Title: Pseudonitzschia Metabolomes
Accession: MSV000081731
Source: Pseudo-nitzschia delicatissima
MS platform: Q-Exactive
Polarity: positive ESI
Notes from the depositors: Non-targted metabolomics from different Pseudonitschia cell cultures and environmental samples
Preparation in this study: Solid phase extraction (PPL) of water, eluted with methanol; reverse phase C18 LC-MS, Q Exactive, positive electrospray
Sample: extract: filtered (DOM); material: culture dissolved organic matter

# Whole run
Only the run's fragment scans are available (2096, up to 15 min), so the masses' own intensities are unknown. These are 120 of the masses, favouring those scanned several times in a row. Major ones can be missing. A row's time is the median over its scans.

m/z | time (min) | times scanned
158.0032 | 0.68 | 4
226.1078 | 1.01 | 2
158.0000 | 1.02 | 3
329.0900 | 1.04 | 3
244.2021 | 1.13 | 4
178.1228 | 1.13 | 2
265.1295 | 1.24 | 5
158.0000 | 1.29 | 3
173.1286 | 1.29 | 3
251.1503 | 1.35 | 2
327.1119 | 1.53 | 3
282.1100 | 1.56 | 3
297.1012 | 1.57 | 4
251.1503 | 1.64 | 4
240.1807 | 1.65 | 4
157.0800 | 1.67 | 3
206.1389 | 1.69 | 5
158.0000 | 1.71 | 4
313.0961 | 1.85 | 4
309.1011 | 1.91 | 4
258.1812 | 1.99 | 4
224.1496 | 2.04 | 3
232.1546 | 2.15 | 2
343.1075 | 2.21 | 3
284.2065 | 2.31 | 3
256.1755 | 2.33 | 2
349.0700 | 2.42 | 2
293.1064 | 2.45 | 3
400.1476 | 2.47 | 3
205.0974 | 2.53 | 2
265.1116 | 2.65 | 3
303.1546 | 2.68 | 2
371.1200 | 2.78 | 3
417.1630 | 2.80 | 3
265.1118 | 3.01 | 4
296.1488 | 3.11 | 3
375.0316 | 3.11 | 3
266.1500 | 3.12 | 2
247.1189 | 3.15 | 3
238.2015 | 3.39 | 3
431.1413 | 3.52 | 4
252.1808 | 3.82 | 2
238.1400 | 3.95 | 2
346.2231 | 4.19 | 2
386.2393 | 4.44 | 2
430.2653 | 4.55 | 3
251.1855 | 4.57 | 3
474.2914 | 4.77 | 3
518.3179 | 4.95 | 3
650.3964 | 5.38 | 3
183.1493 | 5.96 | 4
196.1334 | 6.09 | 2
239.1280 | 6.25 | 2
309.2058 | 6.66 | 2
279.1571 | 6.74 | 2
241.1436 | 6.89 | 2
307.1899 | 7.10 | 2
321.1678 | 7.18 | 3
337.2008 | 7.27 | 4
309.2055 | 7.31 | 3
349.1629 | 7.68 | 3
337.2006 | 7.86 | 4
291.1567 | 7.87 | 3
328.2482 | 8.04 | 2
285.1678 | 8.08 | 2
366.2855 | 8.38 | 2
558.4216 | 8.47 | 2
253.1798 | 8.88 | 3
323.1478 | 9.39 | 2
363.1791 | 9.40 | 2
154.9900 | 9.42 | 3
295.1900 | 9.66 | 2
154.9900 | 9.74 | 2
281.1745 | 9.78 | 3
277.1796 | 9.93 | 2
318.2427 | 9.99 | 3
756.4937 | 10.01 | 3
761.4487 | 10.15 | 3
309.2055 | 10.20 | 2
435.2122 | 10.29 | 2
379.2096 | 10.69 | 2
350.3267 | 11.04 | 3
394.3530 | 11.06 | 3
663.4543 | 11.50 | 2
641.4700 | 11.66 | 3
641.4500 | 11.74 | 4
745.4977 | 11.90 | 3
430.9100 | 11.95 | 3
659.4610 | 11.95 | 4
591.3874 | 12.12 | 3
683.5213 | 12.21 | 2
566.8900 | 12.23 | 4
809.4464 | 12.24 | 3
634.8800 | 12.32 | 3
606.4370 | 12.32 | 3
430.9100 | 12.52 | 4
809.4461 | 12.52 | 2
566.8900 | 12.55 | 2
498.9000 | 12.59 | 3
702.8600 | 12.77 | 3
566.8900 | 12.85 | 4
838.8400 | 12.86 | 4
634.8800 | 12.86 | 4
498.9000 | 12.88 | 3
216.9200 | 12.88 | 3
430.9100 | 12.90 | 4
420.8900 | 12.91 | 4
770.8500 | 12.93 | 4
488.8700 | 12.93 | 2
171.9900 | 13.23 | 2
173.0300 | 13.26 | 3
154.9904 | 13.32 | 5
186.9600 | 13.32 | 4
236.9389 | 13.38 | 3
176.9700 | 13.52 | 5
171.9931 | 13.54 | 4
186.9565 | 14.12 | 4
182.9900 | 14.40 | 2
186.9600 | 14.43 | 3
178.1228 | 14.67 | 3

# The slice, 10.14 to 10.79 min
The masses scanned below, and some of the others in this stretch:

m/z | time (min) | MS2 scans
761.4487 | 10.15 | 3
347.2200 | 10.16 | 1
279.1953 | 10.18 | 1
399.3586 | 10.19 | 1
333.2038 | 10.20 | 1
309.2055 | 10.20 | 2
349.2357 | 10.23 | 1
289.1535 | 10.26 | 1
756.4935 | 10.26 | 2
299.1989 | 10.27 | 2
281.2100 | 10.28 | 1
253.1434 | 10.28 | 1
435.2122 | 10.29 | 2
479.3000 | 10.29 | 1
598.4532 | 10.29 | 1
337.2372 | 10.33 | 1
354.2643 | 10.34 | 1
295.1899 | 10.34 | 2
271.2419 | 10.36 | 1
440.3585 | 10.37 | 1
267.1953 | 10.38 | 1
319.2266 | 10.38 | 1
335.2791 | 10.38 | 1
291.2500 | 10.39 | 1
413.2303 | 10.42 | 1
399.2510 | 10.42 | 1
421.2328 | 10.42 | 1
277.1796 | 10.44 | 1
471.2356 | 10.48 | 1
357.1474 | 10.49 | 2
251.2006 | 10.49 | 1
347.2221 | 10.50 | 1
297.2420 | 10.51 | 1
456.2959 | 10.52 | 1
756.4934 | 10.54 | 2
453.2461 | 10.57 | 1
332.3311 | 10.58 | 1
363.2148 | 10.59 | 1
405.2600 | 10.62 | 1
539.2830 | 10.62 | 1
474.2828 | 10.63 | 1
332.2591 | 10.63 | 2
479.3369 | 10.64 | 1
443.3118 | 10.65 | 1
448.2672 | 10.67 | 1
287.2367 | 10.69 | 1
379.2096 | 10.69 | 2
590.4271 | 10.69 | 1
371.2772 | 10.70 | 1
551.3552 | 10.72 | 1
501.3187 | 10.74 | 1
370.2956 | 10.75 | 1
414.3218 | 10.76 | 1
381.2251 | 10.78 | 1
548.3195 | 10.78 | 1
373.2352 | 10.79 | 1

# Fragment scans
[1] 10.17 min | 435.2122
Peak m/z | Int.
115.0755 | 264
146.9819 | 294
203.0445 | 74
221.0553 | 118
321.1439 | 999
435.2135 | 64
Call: Likely formula C18H37O8P ([M+Na]+, ion C18H37NaO8P+). Estimated probability 0.98.
Chance of each structure for C18H37O8P [M+Na]+: bis(2-butoxyethyl) 2-(4-oxobutoxy)ethyl phosphate, CCCCOCCOP(=O)(OCCOCCCC)OCCOCCCC=O (0.11); CCCCOCCOP(=O)(OCCOCCCC)OCCOC(=O)CCC (in silico) (0.08); CCCCOCCOP(=O)(OCCOCCCC)OCCOC(=O)C(C)C (in silico) (0.03); none of these (0.78)
Assigned peaks: 115.0755 C6H11O2+; 146.9819 C2H5NaO4P+; 203.0445 C6H13NaO4P+; 221.0553 C6H15NaO5P+; 321.1439 C12H27NaO6P+; 435.2135 C18H37NaO8P+ (precursor)

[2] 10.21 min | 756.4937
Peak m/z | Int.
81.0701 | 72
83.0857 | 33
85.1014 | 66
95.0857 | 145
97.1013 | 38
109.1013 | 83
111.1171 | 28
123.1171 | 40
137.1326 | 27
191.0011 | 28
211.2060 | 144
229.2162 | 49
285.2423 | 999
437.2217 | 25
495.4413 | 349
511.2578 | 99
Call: Fragments are those of a sulfoquinovosyldiacylglycerol. Mass fits SQDG 14:0_14:0, C37H70O12S, as [M+NH4]+.
Assigned peaks: 81.0701 C6H9+; 85.1014 C6H13+; 95.0857 C7H11+; 109.1013 C8H13+; 123.1171 C9H15+; 211.2060 C14H27O+; 229.2162 C14H29O2+; 285.2423 C17H33O3+; 495.4413 C31H59O4+; 511.2578 C23H43O10S+

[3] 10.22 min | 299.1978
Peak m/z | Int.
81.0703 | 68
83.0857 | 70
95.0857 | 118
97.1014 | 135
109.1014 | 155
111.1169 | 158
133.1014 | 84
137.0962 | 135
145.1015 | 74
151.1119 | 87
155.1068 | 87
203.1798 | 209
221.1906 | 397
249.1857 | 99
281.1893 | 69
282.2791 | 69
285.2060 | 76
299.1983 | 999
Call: Small ions: 155.1068 C9H15O2+, 151.1119 C10H15O+, 145.1015 C11H13+, 137.0962 C9H13O+, 133.1014 C10H13+, 111.1169 C8H15+, 109.1014 C8H13+, 97.1014 C7H13+, 95.0857 C7H11+, 83.0857 C6H11+, 81.0703 C6H9+. Candidate ion formulas, none certain: C15H27N2O4+ 0.29.

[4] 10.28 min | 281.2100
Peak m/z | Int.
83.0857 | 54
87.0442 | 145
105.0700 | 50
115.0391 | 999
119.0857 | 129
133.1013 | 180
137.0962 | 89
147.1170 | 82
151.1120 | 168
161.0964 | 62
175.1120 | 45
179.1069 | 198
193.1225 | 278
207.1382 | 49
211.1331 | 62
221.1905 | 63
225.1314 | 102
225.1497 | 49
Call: Composition C17H29O3+; not identified further. Estimated probability 0.96.
Assigned peaks: 83.0857 C6H11+; 87.0442 C4H7O2+; 105.0700 C8H9+; 115.0391 C5H7O3+; 119.0857 C9H11+; 133.1013 C10H13+; 137.0962 C9H13O+; 147.1170 C11H15+; 151.1120 C10H15O+; 179.1069 C11H15O2+; 193.1225 C12H17O2+ (C5H12O lost); 207.1382 C13H19O2+ (C4H10O lost); 211.1331 C12H19O3+ (C5H10 lost); 221.1905 C15H25O+ (C2H4O2 lost); 225.1497 C13H21O3+ (C4H8 lost)

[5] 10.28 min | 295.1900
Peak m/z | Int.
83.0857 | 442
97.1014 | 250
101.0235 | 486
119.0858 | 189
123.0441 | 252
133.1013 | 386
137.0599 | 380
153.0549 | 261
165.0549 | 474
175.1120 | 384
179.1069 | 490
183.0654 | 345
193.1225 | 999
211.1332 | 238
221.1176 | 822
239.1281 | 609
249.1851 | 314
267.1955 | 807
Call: Composition C17H27O4+; not identified further. Estimated probability 0.99.
Assigned peaks: 83.0857 C6H11+; 97.1014 C7H13+; 101.0235 C4H5O3+; 119.0858 C9H11+; 123.0441 C7H7O2+; 133.1013 C10H13+; 137.0599 C8H9O2+; 153.0549 C8H9O3+; 165.0549 C9H9O3+; 175.1120 C12H15O+; 179.1069 C11H15O2+; 183.0654 C9H11O4+; 193.1225 C12H17O2+; 211.1332 C12H19O3+ (C5H8O lost); 221.1176 C13H17O3+ (C4H10O lost); 239.1281 C13H19O4+ (C4H8 lost); 249.1851 C16H25O2+ (CH2O2 lost); 267.1955 C16H27O3+ (CO lost)

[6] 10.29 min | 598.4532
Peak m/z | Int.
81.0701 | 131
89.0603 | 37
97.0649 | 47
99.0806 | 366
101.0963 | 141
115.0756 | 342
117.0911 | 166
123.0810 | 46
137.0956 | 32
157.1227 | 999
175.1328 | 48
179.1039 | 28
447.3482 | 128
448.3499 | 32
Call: Likely formula C30H60O10 ([M+NH4]+, ion C30H64NO10+). Estimated probability 0.90.
Chance of each structure for C30H60O10 [M+NH4]+: C=CCOCC(C)OCC(C)OCC(C)OCC(C)OCC(C)OCC(C)OCC(C)OCC(C)OCC(C)O (in silico) (0.16); C=CCOC(C)COC(C)COC(C)COC(C)COC(C)COC(C)COC(C)COC(C)COC(C)CO (in silico) (0.04); 1,5,9,13,17,21,25,29,33,37-decaoxacyclotetracontane, C1COCCCOCCCOCCCOCCCOCCCOCCCOCCCOCCCOCCCOC1 (0.03); none of these (0.77)
Assigned peaks: 81.0701 C6H9+; 97.0649 C6H9O+; 99.0806 C6H11O+; 101.0963 C6H13O+; 115.0756 C6H11O2+; 117.0911 C6H13O2+; 123.0810 C8H11O+; 157.1227 C9H17O2+; 175.1328 C9H19O3+

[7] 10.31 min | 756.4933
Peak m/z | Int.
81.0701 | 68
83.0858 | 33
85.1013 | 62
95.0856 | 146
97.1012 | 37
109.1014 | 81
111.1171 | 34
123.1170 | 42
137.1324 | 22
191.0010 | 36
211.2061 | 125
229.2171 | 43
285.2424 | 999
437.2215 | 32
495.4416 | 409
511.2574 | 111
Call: The fragments point to sulfoquinovosyldiacylglycerol: SQDG 14:0_14:0, C37H70O12S, [M+NH4]+.
Assigned peaks: 81.0701 C6H9+; 85.1013 C6H13+; 95.0856 C7H11+; 109.1014 C8H13+; 123.1170 C9H15+; 211.2061 C14H27O+; 229.2171 C14H29O2+; 285.2424 C17H33O3+; 495.4416 C31H59O4+; 511.2574 C23H43O10S+

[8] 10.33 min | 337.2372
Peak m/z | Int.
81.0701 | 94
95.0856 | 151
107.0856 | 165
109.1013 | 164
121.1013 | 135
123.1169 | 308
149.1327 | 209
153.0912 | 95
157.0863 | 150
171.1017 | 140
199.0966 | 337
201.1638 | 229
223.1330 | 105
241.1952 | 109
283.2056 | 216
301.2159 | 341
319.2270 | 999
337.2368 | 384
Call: Composition C20H33O4+; not identified further. Estimated probability 1.00.
Assigned peaks: 81.0701 C6H9+; 95.0856 C7H11+; 107.0856 C8H11+; 109.1013 C8H13+; 121.1013 C9H13+; 123.1169 C9H15+; 149.1327 C11H17+; 153.0912 C9H13O2+; 157.0863 C8H13O3+; 171.1017 C9H15O3+; 199.0966 C10H15O4+; 201.1638 C15H21+; 223.1330 C13H19O3+; 241.1952 C18H25+; 283.2056 C20H27O+ (3 H2O lost); 301.2159 C20H29O2+ (2 H2O lost); 319.2270 C20H31O3+ (H2O lost); 337.2368 C20H33O4+ (precursor)

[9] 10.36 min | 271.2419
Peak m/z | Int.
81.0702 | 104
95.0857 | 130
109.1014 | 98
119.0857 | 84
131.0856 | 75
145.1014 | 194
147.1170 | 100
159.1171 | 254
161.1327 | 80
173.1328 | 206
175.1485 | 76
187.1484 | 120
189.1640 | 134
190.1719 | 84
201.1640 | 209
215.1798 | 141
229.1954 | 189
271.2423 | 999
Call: Composition C20H31+; not identified further. Estimated probability 1.00.
Assigned peaks: 81.0702 C6H9+; 95.0857 C7H11+; 109.1014 C8H13+; 119.0857 C9H11+; 131.0856 C10H11+; 145.1014 C11H13+; 147.1170 C11H15+; 159.1171 C12H15+; 161.1327 C12H17+; 173.1328 C13H17+ (C7H14 lost); 175.1485 C13H19+ (C7H12 lost); 187.1484 C14H19+ (C6H12 lost); 189.1640 C14H21+ (C6H10 lost); 190.1719 C14H22+•; 201.1640 C15H21+ (C5H10 lost); 215.1798 C16H23+ (C4H8 lost); 229.1954 C17H25+ (C3H6 lost); 271.2423 C20H31+ (precursor)

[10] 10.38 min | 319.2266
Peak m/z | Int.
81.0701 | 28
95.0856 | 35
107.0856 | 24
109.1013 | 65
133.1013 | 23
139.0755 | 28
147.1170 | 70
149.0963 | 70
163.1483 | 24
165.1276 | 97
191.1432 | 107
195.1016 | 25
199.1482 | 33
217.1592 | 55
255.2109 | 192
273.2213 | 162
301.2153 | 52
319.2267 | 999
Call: Composition C20H31O3+; not identified further. Estimated probability 1.00.
Assigned peaks: 81.0701 C6H9+; 95.0856 C7H11+; 107.0856 C8H11+; 109.1013 C8H13+; 133.1013 C10H13+; 139.0755 C8H11O2+; 147.1170 C11H15+; 149.0963 C10H13O+; 163.1483 C12H19+; 165.1276 C11H17O+; 191.1432 C13H19O+; 195.1016 C11H15O3+; 199.1482 C15H19+; 217.1592 C15H21O+; 255.2109 C19H27+ (CH2O2 + H2O lost); 273.2213 C19H29O+ (CH2O2 lost); 319.2267 C20H31O3+ (precursor)

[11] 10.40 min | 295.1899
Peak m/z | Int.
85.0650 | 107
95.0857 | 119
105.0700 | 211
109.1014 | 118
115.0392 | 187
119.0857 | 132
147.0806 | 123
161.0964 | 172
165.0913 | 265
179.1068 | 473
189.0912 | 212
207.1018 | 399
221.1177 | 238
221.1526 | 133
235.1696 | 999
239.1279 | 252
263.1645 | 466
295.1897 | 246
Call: Likely formula C17H26O4 ([M+H]+, ion C17H27O4+). Estimated probability 0.77.
Assigned peaks: 85.0650 C5H9O+; 95.0857 C7H11+; 105.0700 C8H9+; 109.1014 C8H13+; 115.0392 C5H7O3+; 119.0857 C9H11+; 147.0806 C10H11O+; 161.0964 C11H13O+; 165.0913 C10H13O2+; 179.1068 C11H15O2+; 207.1018 C12H15O3+ (C5H12O lost); 221.1177 C13H17O3+ (C4H10O lost); 235.1696 C15H23O2+ (C2H4O2 lost); 239.1279 C13H19O4+ (C4H8 lost); 263.1645 C16H23O3+ (CH4O lost); 295.1897 C17H27O4+ (precursor)

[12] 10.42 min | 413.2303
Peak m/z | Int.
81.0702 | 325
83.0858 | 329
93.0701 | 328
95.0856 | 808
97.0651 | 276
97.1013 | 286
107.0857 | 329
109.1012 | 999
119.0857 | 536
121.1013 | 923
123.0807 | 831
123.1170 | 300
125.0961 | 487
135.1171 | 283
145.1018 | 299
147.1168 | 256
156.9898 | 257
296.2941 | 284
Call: Small ions: 147.1168 C11H15+, 145.1018 C11H13+, 135.1171 C10H15+, 125.0961 C8H13O+, 123.1170 C9H15+, 123.0807 C8H11O+, 121.1013 C9H13+, 119.0857 C9H11+, 109.1012 C8H13+, 107.0857 C8H11+, 97.1013 C7H13+, 97.0651 C6H9O+, 95.0856 C7H11+, 93.0701 C7H9+, 83.0858 C6H11+, 81.0702 C6H9+. Candidate ion formulas, none certain: C18H38O8P+ 0.20.

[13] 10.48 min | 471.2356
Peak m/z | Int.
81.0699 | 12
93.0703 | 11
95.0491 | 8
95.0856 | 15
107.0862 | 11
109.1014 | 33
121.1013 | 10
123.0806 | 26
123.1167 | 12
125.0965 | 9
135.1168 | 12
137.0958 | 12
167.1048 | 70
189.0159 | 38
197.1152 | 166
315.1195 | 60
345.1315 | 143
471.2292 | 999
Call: Small ions: 135.1168 C10H15+, 125.0965 C8H13O+, 123.1167 C9H15+, 123.0806 C8H11O+, 121.1013 C9H13+, 109.1014 C8H13+, 107.0862 C8H11+, 95.0856 C7H11+, 95.0491 C6H7O+, 93.0703 C7H9+, 81.0699 C6H9+. Candidate ion formulas, none certain: C25H36NaO7+ 0.29.

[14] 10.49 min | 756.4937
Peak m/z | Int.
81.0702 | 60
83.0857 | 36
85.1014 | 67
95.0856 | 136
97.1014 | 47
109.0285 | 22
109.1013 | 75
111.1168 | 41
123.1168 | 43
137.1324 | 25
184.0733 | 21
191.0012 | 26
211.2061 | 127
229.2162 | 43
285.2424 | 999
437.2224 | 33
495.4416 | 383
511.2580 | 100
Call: SQDG 14:0_14:0, C37H70O12S, [M+NH4]+; sulfoquinovosyldiacylglycerol by its class-specific fragments.
Assigned peaks: 81.0702 C6H9+; 85.1014 C6H13+; 95.0856 C7H11+; 97.1014 C7H13+; 109.1013 C8H13+; 111.1168 C8H15+; 123.1168 C9H15+; 211.2061 C14H27O+; 229.2162 C14H29O2+; 285.2424 C17H33O3+; 495.4416 C31H59O4+; 511.2580 C23H43O10S+

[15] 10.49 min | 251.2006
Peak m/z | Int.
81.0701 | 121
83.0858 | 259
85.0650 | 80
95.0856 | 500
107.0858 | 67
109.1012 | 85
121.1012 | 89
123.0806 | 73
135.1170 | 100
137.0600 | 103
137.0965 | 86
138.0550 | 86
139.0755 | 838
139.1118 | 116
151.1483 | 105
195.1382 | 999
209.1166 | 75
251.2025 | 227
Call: Composition C16H27O2+; not identified further. Estimated probability 1.00.
Assigned peaks: 81.0701 C6H9+; 83.0858 C6H11+; 85.0650 C5H9O+; 95.0856 C7H11+; 107.0858 C8H11+; 109.1012 C8H13+; 121.1012 C9H13+; 123.0806 C8H11O+; 135.1170 C10H15+; 137.0600 C8H9O2+; 137.0965 C9H13O+; 139.0755 C8H11O2+; 139.1118 C9H15O+; 151.1483 C11H19+; 195.1382 C12H19O2+ (C4H8 lost); 251.2025 C16H27O2+ (precursor)

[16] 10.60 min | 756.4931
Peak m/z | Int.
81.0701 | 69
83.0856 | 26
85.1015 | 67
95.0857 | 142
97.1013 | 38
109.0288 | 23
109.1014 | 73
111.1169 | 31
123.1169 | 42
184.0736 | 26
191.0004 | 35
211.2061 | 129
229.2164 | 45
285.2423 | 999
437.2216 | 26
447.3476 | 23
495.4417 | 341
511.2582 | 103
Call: Lipid: SQDG 14:0_14:0 (C37H70O12S, [M+NH4]+).
Assigned peaks: 81.0701 C6H9+; 85.1015 C6H13+; 95.0857 C7H11+; 109.1014 C8H13+; 123.1169 C9H15+; 211.2061 C14H27O+; 229.2164 C14H29O2+; 285.2423 C17H33O3+; 495.4417 C31H59O4+; 511.2582 C23H43O10S+

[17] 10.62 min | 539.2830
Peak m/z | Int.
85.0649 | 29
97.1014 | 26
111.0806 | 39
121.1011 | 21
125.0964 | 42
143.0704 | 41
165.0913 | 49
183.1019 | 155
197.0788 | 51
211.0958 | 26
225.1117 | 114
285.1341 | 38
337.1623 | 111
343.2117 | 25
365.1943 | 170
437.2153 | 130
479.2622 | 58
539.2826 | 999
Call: Likely formula C26H44O10 ([M+Na]+, ion C26H44NaO10+). This scan alone may not settle the call. Estimated probability 0.83.
Assigned peaks: 85.0649 C5H9O+; 97.1014 C7H13+; 111.0806 C7H11O+; 121.1011 C9H13+; 125.0964 C8H13O+; 143.0704 C7H11O3+; 165.0913 C10H13O2+; 183.1019 C10H15O3+; 197.0788 C8H14NaO4+; 211.0958 C11H15O4+; 225.1117 C12H17O4+; 285.1341 C14H21O6+; 337.1623 C16H26NaO6+; 343.2117 C18H31O6+; 365.1943 C18H30NaO6+; 437.2153 C21H34NaO8+; 479.2622 C24H40NaO8+ (C2H4O2 lost); 539.2826 C26H44NaO10+ (precursor)

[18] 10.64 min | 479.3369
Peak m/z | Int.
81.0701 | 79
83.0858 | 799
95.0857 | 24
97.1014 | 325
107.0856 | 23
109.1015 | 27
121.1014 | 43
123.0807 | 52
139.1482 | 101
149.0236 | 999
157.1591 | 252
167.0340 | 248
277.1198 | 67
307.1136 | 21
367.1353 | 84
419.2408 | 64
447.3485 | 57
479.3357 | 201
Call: Likely formula C28H46O6 ([M+H]+, ion C28H47O6+). Estimated probability 0.90. Class: Benzene and substituted derivatives.
Chance of each structure for C28H46O6 [M+H]+: bis(10-hydroxydecyl) benzene-1,2-dicarboxylate, O=C(OCCCCCCCCCCO)c1ccccc1C(=O)OCCCCCCCCCCO (0.11); bis(10-hydroxydecyl) benzene-1,4-dicarboxylate, O=C(OCCCCCCCCCCO)c1ccc(C(=O)OCCCCCCCCCCO)cc1 (0.04); none of these (0.85)
Assigned peaks: 81.0701 C6H9+; 83.0858 C6H11+; 97.1014 C7H13+; 121.1014 C9H13+; 123.0807 C8H11O+; 139.1482 C10H19+; 149.0236 C8H5O3+; 157.1591 C10H21O+; 167.0340 C8H7O4+; 479.3357 C28H47O6+ (precursor)

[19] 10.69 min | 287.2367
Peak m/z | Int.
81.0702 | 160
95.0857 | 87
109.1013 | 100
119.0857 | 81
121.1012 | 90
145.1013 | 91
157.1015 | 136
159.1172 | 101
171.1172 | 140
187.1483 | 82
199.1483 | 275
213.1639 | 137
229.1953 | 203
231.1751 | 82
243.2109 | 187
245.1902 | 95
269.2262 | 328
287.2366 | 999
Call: Composition C20H31O+; not identified further. Estimated probability 1.00.
Assigned peaks: 81.0702 C6H9+; 95.0857 C7H11+; 109.1013 C8H13+; 119.0857 C9H11+; 121.1012 C9H13+; 145.1013 C11H13+; 157.1015 C12H13+; 159.1172 C12H15+; 171.1172 C13H15+; 187.1483 C14H19+; 199.1483 C15H19+ (C5H12O lost); 213.1639 C16H21+ (C4H10O lost); 229.1953 C17H25+ (C3H6O lost); 231.1751 C16H23O+ (C4H8 lost); 243.2109 C18H27+ (C2H4O lost); 245.1902 C17H25O+ (C3H6 lost); 269.2262 C20H29+ (H2O lost); 287.2366 C20H31O+ (precursor)

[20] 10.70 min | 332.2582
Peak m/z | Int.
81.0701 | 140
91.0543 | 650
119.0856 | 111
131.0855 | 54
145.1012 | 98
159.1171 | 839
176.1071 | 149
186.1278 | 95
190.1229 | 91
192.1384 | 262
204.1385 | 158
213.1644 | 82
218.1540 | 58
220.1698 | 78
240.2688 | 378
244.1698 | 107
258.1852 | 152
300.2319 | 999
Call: Likely formula C21H33NO2 ([M+H]+, ion C21H34NO2+). Estimated probability 0.88.
Assigned peaks: 81.0701 C6H9+; 91.0543 C7H7+; 119.0856 C9H11+; 131.0855 C10H11+; 145.1012 C11H13+; 159.1171 C12H15+; 176.1071 C11H14NO+; 186.1278 C13H16N+; 190.1229 C12H16NO+; 192.1384 C12H18NO+; 204.1385 C13H18NO+; 213.1644 C16H21+; 218.1540 C14H20NO+; 220.1698 C14H22NO+; 244.1698 C16H22NO+ (C5H12O lost); 258.1852 C17H24NO+ (C4H10O lost); 300.2319 C20H30NO+ (CH4O lost)

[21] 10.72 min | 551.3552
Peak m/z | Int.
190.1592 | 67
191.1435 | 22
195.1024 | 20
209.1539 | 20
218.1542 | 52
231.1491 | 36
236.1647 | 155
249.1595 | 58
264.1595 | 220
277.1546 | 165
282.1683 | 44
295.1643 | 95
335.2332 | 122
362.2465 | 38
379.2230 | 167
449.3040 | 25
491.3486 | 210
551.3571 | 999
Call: Composition C29H52NaO8+; not identified further. Another ion of the same compound would help confirm this.

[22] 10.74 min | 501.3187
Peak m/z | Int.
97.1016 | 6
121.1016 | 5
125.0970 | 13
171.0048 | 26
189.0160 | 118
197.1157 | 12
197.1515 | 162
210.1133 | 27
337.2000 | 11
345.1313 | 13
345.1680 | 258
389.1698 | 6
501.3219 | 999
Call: Likely formula C28H46O6 ([M+Na]+, ion C28H46NaO6+). Estimated probability 0.99.
Assigned peaks: 125.0970 C8H13O+; 189.0160 C8H6NaO4+; 197.1157 C9H18NaO3+; 197.1515 C10H22NaO2+; 345.1313 C17H22NaO6+; 345.1680 C18H26NaO5+; 501.3219 C28H46NaO6+ (precursor)

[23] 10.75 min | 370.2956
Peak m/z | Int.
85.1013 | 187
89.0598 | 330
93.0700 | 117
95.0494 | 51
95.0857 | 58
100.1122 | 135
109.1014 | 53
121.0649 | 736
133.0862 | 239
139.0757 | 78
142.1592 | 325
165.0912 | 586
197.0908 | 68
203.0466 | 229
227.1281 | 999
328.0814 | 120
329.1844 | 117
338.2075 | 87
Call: Composition C21H40NO4+; not identified further. Estimated probability 1.00.
Assigned peaks: 85.1013 C6H13+; 93.0700 C7H9+; 95.0494 C6H7O+; 95.0857 C7H11+; 109.1014 C8H13+; 121.0649 C8H9O+; 139.0757 C8H11O2+; 165.0912 C10H13O2+; 227.1281 C12H19O4+

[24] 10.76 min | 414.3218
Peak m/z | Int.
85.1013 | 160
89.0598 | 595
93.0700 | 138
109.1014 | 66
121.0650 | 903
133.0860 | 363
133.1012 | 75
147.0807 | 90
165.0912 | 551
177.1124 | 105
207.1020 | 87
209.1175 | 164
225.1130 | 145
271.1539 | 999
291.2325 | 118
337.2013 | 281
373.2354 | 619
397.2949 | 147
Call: Likely formula C23H40O5 ([M+NH4]+, ion C23H44NO5+). Estimated probability 0.98.
Assigned peaks: 85.1013 C6H13+; 93.0700 C7H9+; 109.1014 C8H13+; 121.0650 C8H9O+; 133.1012 C10H13+; 147.0807 C10H11O+; 165.0912 C10H13O2+; 207.1020 C12H15O3+; 209.1175 C12H17O3+; 225.1130 C12H17O4+; 271.1539 C14H23O5+; 397.2949 C23H41O5+ (NH3 lost)

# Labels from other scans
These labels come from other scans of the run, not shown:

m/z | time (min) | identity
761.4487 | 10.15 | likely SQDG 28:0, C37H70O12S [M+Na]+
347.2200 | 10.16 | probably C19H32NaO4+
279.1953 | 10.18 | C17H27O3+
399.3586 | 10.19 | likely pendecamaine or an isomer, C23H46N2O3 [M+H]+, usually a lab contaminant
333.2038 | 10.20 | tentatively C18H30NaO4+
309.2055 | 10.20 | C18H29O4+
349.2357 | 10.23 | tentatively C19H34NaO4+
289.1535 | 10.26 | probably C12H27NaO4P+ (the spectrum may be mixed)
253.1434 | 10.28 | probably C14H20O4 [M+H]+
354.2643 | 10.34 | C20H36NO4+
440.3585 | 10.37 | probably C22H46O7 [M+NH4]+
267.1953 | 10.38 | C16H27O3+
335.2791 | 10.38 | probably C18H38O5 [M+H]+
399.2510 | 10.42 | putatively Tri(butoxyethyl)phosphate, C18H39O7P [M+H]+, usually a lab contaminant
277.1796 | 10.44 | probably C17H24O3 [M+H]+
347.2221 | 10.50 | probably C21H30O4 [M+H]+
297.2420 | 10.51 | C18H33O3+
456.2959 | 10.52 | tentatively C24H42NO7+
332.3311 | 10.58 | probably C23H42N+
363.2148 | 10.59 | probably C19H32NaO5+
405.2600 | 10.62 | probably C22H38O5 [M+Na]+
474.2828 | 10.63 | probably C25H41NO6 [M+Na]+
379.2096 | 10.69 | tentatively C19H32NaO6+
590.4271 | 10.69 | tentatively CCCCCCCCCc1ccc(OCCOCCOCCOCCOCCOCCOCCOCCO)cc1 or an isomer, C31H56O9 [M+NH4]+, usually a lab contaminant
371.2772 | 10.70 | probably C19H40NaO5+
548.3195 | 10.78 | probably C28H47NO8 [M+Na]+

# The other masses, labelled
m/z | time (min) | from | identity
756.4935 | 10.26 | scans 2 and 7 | SQDG 14:0_14:0, C37H70O12S [M+NH4]+
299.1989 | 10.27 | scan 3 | unlabelled
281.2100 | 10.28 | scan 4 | C17H29O3+
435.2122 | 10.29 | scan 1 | probably C18H37O8P [M+Na]+
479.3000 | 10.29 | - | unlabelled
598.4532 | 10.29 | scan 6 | probably C30H60O10 [M+NH4]+
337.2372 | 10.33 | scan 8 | C20H33O4+
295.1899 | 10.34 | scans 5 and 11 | probably C17H26O4 [M+H]+
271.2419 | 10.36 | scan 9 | C20H31+
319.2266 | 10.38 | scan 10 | C20H31O3+
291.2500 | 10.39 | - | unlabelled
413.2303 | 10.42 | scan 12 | unlabelled
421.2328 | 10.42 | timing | probably [M+Na]+ of the molecule that gives 399.2510 (putatively Tri(butoxyethyl)phosphate), usually a lab contaminant
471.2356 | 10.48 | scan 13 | unlabelled
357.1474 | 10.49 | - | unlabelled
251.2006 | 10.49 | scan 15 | C16H27O2+
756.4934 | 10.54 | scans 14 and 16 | SQDG 14:0_14:0, C37H70O12S [M+NH4]+
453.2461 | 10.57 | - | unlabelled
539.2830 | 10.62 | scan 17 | probably C26H44O10 [M+Na]+
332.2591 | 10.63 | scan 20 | probably C21H33NO2 [M+H]+
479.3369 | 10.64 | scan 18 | probably C28H46O6 [M+H]+
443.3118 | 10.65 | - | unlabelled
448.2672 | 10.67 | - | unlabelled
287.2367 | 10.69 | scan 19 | C20H31O+
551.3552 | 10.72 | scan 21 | probably C29H52NaO8+
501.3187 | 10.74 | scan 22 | probably C28H46O6 [M+Na]+
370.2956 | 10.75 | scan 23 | C21H40NO4+
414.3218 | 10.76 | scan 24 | probably C23H40O5 [M+NH4]+
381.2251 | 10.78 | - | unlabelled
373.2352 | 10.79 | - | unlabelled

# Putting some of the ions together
- At 10.42 min, 2 masses probably come from one molecule, putatively Tri(butoxyethyl)phosphate (C18H39O7P), usually a lab contaminant: 399.2510 [M+H]+ and 421.2328 [M+Na]+.